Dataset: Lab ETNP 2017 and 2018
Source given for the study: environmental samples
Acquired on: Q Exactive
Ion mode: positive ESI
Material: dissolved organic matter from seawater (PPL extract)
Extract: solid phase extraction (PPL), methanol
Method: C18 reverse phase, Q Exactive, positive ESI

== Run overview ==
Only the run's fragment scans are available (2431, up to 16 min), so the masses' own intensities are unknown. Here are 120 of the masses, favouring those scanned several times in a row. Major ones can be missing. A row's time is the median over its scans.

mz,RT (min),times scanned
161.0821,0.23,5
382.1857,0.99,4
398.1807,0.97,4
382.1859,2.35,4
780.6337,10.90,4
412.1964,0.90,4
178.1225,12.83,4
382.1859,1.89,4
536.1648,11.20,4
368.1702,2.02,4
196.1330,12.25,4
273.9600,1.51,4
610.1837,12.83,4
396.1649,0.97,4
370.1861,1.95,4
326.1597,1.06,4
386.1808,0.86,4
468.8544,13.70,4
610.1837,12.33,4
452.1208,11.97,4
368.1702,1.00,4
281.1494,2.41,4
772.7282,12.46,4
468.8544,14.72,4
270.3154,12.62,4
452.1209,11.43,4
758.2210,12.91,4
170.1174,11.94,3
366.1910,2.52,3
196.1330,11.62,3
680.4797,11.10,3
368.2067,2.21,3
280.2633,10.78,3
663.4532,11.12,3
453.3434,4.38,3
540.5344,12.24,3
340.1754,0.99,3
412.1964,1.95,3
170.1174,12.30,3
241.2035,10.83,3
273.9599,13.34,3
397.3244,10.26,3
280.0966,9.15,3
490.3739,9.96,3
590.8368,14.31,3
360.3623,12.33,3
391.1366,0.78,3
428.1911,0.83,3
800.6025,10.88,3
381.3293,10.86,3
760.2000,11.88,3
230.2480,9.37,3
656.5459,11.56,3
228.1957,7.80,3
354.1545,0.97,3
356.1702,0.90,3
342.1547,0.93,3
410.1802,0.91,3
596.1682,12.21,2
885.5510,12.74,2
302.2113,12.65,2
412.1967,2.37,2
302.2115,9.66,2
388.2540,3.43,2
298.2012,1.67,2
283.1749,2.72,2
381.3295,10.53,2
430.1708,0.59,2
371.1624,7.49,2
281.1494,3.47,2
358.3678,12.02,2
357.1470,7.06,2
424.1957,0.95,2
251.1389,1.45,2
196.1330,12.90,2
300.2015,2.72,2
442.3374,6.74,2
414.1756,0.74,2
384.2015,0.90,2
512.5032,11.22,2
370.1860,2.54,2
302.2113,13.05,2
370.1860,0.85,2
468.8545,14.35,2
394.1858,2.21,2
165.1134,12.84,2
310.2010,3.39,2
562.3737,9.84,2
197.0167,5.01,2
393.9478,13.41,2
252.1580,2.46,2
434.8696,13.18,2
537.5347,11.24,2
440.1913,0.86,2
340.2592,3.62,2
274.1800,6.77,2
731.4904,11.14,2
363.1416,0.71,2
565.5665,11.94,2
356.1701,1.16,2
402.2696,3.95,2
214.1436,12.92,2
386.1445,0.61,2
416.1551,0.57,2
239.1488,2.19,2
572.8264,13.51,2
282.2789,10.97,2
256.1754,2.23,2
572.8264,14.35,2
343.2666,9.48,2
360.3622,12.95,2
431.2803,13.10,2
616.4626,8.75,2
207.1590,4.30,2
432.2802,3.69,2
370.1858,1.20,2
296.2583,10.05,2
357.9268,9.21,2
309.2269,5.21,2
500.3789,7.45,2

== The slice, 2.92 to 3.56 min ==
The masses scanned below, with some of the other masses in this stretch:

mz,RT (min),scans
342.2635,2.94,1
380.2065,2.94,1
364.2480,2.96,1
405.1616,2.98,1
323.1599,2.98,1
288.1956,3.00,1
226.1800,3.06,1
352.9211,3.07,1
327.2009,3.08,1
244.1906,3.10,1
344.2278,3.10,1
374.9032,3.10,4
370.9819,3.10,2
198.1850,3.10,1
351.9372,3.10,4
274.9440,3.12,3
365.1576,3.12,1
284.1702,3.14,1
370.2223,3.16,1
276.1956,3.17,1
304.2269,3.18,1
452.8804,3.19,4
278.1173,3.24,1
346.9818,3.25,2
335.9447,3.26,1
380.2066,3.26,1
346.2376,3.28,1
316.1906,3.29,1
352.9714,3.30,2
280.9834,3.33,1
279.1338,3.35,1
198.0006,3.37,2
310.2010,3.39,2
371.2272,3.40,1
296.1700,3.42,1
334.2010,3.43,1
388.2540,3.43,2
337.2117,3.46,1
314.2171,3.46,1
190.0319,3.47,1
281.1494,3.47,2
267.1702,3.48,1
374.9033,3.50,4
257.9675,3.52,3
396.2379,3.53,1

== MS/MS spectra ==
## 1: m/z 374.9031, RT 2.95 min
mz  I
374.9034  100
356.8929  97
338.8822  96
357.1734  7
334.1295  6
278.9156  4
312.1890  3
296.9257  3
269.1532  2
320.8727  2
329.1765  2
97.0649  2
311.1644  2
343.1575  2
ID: Reads as inorganic or metal-containing ion.

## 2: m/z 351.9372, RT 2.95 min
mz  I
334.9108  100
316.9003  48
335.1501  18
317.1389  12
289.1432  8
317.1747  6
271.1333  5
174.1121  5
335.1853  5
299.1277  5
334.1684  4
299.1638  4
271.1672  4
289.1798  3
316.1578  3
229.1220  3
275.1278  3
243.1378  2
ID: Precursor loses NH3 to 334.9108, H2O + NH3 to 316.9003. Ranked ion formulas (unconfirmed): C14H8BrClNO3+, score 0.10.

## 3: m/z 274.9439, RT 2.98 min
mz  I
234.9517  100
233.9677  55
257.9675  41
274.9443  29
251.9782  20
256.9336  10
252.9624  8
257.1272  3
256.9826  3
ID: Reads as inorganic or metal-containing ion.

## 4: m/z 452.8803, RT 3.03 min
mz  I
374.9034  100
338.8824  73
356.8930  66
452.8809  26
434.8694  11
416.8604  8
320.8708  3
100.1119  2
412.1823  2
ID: Reads as inorganic or metal-containing ion.

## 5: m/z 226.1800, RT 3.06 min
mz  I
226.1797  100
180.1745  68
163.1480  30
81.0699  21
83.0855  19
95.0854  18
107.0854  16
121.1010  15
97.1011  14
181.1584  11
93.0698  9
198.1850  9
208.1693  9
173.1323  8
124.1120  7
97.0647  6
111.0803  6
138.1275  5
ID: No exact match. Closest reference: Brassylic acid, O=C(O)CCCCCCCCCCCC(=O)O ([M+H-H2O]+ 227.1642), shifted by -0.9840 (+HN -O). That gives C13H24NO2+. Reads as O replaced by NH (such as acid to amide). Treat the relationship as a lead only.
Assigned peaks:
- 226.1797: precursor
- 208.1693: C13H22NO+ (loss of H2O)
- 181.1584: C12H21O+ (loss of CH3NO)
- 180.1745: C12H22N+ (loss of CH2O2)
- 173.1323: C13H17+ (loss of 2 H2O + NH3)
- 163.1480: C12H19+ (loss of CH5NO2)
- 138.1275: C9H16N+ (loss of C4H8O2)
- 124.1120: C8H14N+
- 121.1010: C9H13+
- 111.0803: C7H11O+
- 107.0854: C8H11+
- 97.1011: C7H13+
- 97.0647: C6H9O+
- 95.0854: C7H11+
- 93.0698: C7H9+
- 83.0855: C6H11+
- 81.0699: C6H9+

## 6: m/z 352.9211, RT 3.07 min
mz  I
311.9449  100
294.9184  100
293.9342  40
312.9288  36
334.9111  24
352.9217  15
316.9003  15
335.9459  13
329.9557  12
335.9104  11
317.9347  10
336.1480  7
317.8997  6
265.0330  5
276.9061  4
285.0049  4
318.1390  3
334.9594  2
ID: Reads as inorganic or metal-containing ion.

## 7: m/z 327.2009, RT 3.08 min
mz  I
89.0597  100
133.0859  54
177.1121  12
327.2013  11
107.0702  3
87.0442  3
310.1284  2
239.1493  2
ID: Composition C14H31O8+; not identified further. Class: Organooxygen compounds.
Assigned peaks:
- 327.2013: precursor
- 177.1121: C8H17O4+
- 133.0859: C6H13O3+
- 89.0597: C4H9O2+

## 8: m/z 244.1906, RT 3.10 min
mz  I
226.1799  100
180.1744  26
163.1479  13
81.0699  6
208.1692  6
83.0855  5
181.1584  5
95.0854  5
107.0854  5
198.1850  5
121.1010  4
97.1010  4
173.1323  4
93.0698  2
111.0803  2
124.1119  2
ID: Ion C13H26NO3+, likely [M+H]+ of C13H25NO3; structure open.
Assigned peaks:
- 226.1799: C13H24NO2+ (loss of H2O)
- 208.1692: C13H22NO+ (loss of 2 H2O)
- 198.1850: C12H24NO+ (loss of CH2O2)
- 181.1584: C12H21O+ (loss of CH5NO2)
- 180.1744: C12H22N+ (loss of CH2O2 + H2O)
- 163.1479: C12H19+
- 121.1010: C9H13+
- 107.0854: C8H11+
- 97.1010: C7H13+
- 95.0854: C7H11+
- 83.0855: C6H11+
- 81.0699: C6H9+
Ranked candidates for C13H25NO3 [M+H]+:
- 0.21 13-amino-13-oxotridecanoic acid, NC(=O)CCCCCCCCCCCC(=O)O (in silico)
- 0.79 other

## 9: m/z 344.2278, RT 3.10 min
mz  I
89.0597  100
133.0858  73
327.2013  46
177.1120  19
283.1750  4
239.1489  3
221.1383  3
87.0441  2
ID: heptaethylene glycol, OCCOCCOCCOCCOCCOCCOCCO; C14H30O8, [M+NH4]+. No standard was run. Class: Organooxygen compounds.
Assigned peaks:
- 327.2013: C14H31O8+ (loss of NH3)
- 177.1120: C8H17O4+
- 133.0858: C6H13O3+
- 89.0597: C4H9O2+
Ranked candidates for C14H30O8 [M+NH4]+:
- 0.96 heptaethylene glycol, OCCOCCOCCOCCOCCOCCOCCO
- 0.04 other

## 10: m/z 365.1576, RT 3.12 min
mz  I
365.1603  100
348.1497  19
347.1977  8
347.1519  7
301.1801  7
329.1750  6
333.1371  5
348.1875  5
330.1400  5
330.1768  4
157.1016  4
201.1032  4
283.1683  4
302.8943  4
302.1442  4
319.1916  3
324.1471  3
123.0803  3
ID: Appears at about the same time as scan 9, and the two masses fit one molecule, C14H30O8, as [M+NH4]+ there and [M+K]+ here. Without that clue: Small ions: 123.0803 C8H11O+.

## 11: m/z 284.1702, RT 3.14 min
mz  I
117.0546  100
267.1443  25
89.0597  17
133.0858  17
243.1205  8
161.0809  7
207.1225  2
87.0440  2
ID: Tentatively COC(=O)COCCOCCOCCOCCO (C11H22O7, [M+NH4]+). Class: Carboxylic acids and derivatives.
Assigned peaks:
- 267.1443: C11H23O7+ (loss of NH3)
- 133.0858: C6H13O3+
- 117.0546: C5H9O3+
- 89.0597: C4H9O2+
Ranked candidates for C11H22O7 [M+NH4]+:
- 0.69 COC(=O)COCCOCCOCCOCCO
- 0.31 other

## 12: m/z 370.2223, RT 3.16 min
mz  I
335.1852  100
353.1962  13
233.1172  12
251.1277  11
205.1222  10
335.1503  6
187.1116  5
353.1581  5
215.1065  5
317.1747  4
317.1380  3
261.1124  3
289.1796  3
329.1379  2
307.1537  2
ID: Ion C19H32NO6+, likely [M+NH4]+ of C19H28O6; structure open.
Assigned peaks:
- 353.1962: C19H29O6+ (loss of NH3)
- 335.1852: C19H27O5+ (loss of H2O + NH3)
- 317.1747: C19H25O4+ (loss of 2 H2O + NH3)
- 251.1277: C14H19O4+
- 205.1222: C13H17O2+
- 187.1116: C13H15O+

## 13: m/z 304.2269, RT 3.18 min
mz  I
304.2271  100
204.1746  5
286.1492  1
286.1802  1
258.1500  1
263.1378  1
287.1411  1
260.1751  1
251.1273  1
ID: Ion formula probably C19H30NO2+. A better scan would help confirm this.

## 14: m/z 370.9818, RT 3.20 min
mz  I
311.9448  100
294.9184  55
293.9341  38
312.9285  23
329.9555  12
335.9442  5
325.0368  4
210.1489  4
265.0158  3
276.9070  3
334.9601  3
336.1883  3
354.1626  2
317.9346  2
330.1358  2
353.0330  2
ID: Reads as inorganic or metal-containing ion.

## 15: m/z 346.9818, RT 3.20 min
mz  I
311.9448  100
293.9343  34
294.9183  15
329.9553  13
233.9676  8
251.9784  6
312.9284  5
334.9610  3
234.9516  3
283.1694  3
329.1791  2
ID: Reads as inorganic or metal-containing ion.

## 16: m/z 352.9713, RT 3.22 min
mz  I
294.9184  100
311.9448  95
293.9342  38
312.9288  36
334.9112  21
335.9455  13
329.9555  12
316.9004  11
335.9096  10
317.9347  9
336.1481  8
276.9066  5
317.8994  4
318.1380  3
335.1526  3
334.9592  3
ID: Reads as inorganic or metal-containing ion.

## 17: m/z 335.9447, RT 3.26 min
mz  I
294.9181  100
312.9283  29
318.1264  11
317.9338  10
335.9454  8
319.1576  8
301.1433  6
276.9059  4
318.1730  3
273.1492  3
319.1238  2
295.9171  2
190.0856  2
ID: Reads as inorganic or metal-containing ion.

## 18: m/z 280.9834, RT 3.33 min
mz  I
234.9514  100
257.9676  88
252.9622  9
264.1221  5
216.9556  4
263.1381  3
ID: Reads as inorganic or metal-containing ion.

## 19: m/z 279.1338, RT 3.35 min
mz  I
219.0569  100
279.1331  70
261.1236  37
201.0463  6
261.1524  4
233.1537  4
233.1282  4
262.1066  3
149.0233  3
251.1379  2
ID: Composition C14H19N2O4+; not identified further. A better scan would help confirm this.

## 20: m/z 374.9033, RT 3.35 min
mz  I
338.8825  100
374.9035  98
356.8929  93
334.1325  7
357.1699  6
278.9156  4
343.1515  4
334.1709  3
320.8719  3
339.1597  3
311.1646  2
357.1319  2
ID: Reads as inorganic or metal-containing ion.

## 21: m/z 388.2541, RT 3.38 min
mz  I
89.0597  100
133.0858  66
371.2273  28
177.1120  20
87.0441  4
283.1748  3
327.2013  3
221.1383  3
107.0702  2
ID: Octaethylene glycol, OCCOCCOCCOCCOCCOCCOCCOCCO; C16H34O9, [M+NH4]+. No standard was run.
Assigned peaks:
- 371.2273: C16H35O9+ (loss of NH3)
- 177.1120: C8H17O4+
- 133.0858: C6H13O3+
- 89.0597: C4H9O2+
Ranked candidates for C16H34O9 [M+NH4]+:
- 0.91 Octaethylene glycol, OCCOCCOCCOCCOCCOCCOCCOCCO
- 0.09 other

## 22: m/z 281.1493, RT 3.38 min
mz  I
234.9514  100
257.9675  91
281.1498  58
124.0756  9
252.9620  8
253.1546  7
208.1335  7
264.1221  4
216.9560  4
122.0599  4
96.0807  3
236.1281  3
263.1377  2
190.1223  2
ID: Ion formula probably C14H21N2O4+. A better scan would help confirm this. Some main peaks are unassigned, so the spectrum may be mixed.

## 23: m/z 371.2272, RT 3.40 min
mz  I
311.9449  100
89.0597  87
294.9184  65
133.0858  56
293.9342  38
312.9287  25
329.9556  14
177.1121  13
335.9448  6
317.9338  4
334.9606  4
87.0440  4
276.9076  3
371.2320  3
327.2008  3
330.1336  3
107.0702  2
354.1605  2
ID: Elutes with scan 21, and together they fit one molecule, C16H34O9, as [M+NH4]+ there and [M+H]+ here. Without that clue: Small ions: 133.0858 C6H13O3+, 89.0597 C4H9O2+. Often a marker: 133.0858 (polyethylene glycol unit), 89.0597 (polyethylene glycol unit); isomers are possible.

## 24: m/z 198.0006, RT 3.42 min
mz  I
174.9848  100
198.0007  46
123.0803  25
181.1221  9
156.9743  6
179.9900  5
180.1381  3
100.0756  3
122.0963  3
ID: Reads as metal adduct ion.

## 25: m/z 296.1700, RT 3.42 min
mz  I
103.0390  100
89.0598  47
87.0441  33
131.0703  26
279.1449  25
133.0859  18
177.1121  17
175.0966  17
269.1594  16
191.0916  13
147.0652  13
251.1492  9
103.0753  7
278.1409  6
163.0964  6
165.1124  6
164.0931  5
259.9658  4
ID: Tentatively 1,4,7,10,13,16-hexaoxacyclooctadecan-2-one, O=C1COCCOCCOCCOCCOCCO1 (C12H22O7, [M+NH4]+).
Assigned peaks:
- 269.1594: C11H25O7+ (loss of HCN)
- 251.1492: C11H23O6+ (loss of CH3NO)
- 191.0916: C8H15O5+
- 177.1121: C8H17O4+
- 175.0966: C8H15O4+
- 165.1124: C7H17O4+
- 163.0964: C7H15O4+
- 147.0652: C6H11O4+
- 133.0859: C6H13O3+
- 131.0703: C6H11O3+
- 103.0753: C5H11O2+
- 103.0390: C4H7O3+
- 89.0598: C4H9O2+
- 87.0441: C4H7O2+
Ranked candidates for C12H22O7 [M+NH4]+:
- 0.65 1,4,7,10,13,16-hexaoxacyclooctadecan-2-one, O=C1COCCOCCOCCOCCOCCO1
- 0.35 other

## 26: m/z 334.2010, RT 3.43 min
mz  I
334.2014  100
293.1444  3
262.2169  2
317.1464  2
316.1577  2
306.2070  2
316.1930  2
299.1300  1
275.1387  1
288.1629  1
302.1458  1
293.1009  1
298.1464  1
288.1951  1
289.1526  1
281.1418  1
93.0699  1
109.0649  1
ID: Ion formula probably C19H28NO4+.

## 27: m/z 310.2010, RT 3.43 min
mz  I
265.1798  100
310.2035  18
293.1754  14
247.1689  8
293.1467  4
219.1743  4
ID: Composition C17H28NO4+; not identified further.
Assigned peaks:
- 310.2035: precursor
- 293.1754: C17H25O4+ (loss of NH3)
- 265.1798: C16H25O3+ (loss of CH3NO)
- 247.1689: C16H23O2+ (loss of CH5NO2)
- 219.1743: C15H23O+ (loss of C2H5NO3)

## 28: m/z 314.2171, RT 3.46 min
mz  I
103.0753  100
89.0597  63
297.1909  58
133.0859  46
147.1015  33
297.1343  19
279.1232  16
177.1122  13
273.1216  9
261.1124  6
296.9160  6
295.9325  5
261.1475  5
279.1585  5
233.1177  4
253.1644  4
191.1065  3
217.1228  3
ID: Ion C13H32NO7+, likely [M+NH4]+ of C13H28O7; structure open.
Assigned peaks:
- 297.1909: C13H29O7+ (loss of NH3)
- 147.1015: C7H15O3+
- 133.0859: C6H13O3+
- 103.0753: C5H11O2+
- 89.0597: C4H9O2+
Ranked candidates for C13H28O7 [M+NH4]+:
- 0.46 hexaethylene glycol monomethyl ether, COCCOCCOCCOCCOCCOCCO
- 0.54 other

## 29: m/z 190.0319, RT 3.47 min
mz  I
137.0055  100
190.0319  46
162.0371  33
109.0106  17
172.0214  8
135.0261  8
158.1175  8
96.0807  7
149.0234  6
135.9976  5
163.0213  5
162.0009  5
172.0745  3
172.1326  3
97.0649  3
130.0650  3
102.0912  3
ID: Composition C10H8NOS+; not identified further.
Assigned peaks:
- 190.0319: precursor
- 172.0214: C10H6NS+ (loss of H2O)
- 163.0213: C9H7OS+ (loss of HCN)
- 162.0371: C9H8NS+ (loss of CO)
- 137.0055: C7H5OS+ (loss of C3H3N)
- 135.0261: C8H7S+ (loss of C2HNO)
- 109.0106: C6H5S+ (loss of C4H3NO)

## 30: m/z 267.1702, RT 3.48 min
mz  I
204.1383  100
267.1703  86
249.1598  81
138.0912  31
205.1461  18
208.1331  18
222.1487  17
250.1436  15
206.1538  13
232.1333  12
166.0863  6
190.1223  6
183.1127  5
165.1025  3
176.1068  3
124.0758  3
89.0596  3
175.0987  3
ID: Composition C14H23N2O3+; not identified further.
Assigned peaks:
- 267.1703: precursor
- 250.1436: C14H20NO3+ (loss of NH3)
- 249.1598: C14H21N2O2+ (loss of H2O)
- 232.1333: C14H18NO2+ (loss of H2O + NH3)
- 222.1487: C13H20NO2+ (loss of CH3NO)
- 208.1331: C12H18NO2+ (loss of C2H5NO)
- 206.1538: C13H20NO+ (loss of CH3NO2)
- 205.1461: C13H19NO+•
- 204.1383: C13H18NO+ (loss of CH5NO2)
- 190.1223: C12H16NO+ (loss of C2H7NO2)
- 183.1127: C9H15N2O2+ (loss of C5H8O)
- 166.0863: C9H12NO2+
- 138.0912: C8H12NO+

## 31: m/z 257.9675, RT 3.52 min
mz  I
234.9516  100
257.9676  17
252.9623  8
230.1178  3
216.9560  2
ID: Reads as inorganic or metal-containing ion.

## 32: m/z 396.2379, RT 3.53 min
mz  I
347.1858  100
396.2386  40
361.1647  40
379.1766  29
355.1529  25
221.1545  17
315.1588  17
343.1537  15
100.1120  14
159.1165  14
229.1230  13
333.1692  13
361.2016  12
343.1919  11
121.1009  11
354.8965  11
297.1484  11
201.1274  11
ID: Ion C21H34NO6+, likely [M+NH4]+ of C21H30O6; structure open.
Assigned peaks:
- 396.2386: precursor
- 361.2016: C21H29O5+ (loss of H2O + NH3)
- 347.1858: C20H27O5+
- 333.1692: C19H25O5+
- 315.1588: C19H23O4+
- 297.1484: C19H21O3+
- 221.1545: C14H21O2+
- 201.1274: C14H17O+
- 159.1165: C12H15+
- 121.1009: C9H13+

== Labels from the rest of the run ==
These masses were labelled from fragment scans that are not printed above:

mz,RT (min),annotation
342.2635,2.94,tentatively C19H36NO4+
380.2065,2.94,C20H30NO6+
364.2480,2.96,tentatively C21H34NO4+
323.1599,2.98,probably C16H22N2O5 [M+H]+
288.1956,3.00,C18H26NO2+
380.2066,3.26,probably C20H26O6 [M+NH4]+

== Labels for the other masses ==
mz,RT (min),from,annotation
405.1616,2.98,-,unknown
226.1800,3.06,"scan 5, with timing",probably [M+H-H2O]+ of the molecule that gives 244.1906 (C13H25NO3)
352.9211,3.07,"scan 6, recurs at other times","probably an inorganic or metal-containing ion (perhaps background, or a peak's tail)"
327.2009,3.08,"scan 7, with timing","probably [M+H]+ of the molecule that gives 344.2278 (heptaethylene glycol), usually a lab contaminant"
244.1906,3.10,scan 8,probably C13H25NO3 [M+H]+
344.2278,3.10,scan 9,"heptaethylene glycol, C14H30O8 [M+NH4]+, usually a lab contaminant"
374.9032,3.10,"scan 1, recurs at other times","probably an inorganic or metal-containing ion (perhaps background, or a peak's tail)"
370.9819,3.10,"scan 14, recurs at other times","probably an inorganic or metal-containing ion (perhaps background, or a peak's tail)"
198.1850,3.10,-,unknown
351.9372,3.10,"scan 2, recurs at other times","unknown (perhaps background, or a peak's tail)"
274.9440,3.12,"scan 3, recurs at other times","probably an inorganic or metal-containing ion (perhaps background, or a peak's tail)"
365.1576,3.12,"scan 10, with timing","probably [M+K]+ of the molecule that gives 344.2278 (heptaethylene glycol), usually a lab contaminant"
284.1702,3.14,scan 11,"tentatively COC(=O)COCCOCCOCCOCCO, C11H22O7 [M+NH4]+, usually a lab contaminant"
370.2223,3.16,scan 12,probably C19H28O6 [M+NH4]+
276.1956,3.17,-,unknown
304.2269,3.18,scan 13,tentatively C19H30NO2+
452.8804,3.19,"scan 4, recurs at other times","probably an inorganic or metal-containing ion (perhaps background, or a peak's tail)"
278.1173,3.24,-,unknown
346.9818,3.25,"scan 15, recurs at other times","probably an inorganic or metal-containing ion (perhaps background, or a peak's tail)"
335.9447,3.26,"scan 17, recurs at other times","probably an inorganic or metal-containing ion (perhaps background, or a peak's tail)"
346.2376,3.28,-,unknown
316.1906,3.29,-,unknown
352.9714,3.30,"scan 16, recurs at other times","probably an inorganic or metal-containing ion (perhaps background, or a peak's tail)"
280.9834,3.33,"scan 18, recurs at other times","probably an inorganic or metal-containing ion (perhaps background, or a peak's tail)"
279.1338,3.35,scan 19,probably C14H19N2O4+
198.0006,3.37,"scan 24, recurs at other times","probably a metal adduct ion (perhaps background, or a peak's tail)"
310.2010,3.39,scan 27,C17H28NO4+
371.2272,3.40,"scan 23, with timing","probably [M+H]+ of the molecule that gives 388.2540 (Octaethylene glycol), usually a lab contaminant"
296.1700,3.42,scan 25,"tentatively 1,4,7,10,13,16-hexaoxacyclooctadecan-2-one, C12H22O7 [M+NH4]+, usually a lab contaminant"
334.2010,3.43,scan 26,tentatively C19H28NO4+
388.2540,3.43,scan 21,"Octaethylene glycol, C16H34O9 [M+NH4]+, usually a lab contaminant"
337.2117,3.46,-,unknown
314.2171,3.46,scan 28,probably C13H28O7 [M+NH4]+
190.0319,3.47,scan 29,C10H8NOS+
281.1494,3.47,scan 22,tentatively C14H21N2O4+ (the spectrum may be mixed)
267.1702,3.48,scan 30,C14H23N2O3+
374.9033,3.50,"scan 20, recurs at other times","probably an inorganic or metal-containing ion (perhaps background, or a peak's tail)"
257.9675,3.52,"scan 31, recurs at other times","probably an inorganic or metal-containing ion (perhaps background, or a peak's tail)"
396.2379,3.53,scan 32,probably C21H30O6 [M+NH4]+

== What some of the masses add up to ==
- At 3.10 min, 2 masses probably come from one molecule, C13H25NO3: 244.1906 [M+H]+ and 226.1800 [M+H-H2O]+.
- At 3.10 min, 3 masses probably come from one molecule, heptaethylene glycol (C14H30O8), usually a lab contaminant: 344.2278 [M+NH4]+, 327.2009 [M+H]+ and 365.1576 [M+K]+.
- At 3.43 min, 2 masses probably come from one molecule, Octaethylene glycol (C16H34O9), usually a lab contaminant: 388.2540 [M+NH4]+ and 371.2272 [M+H]+.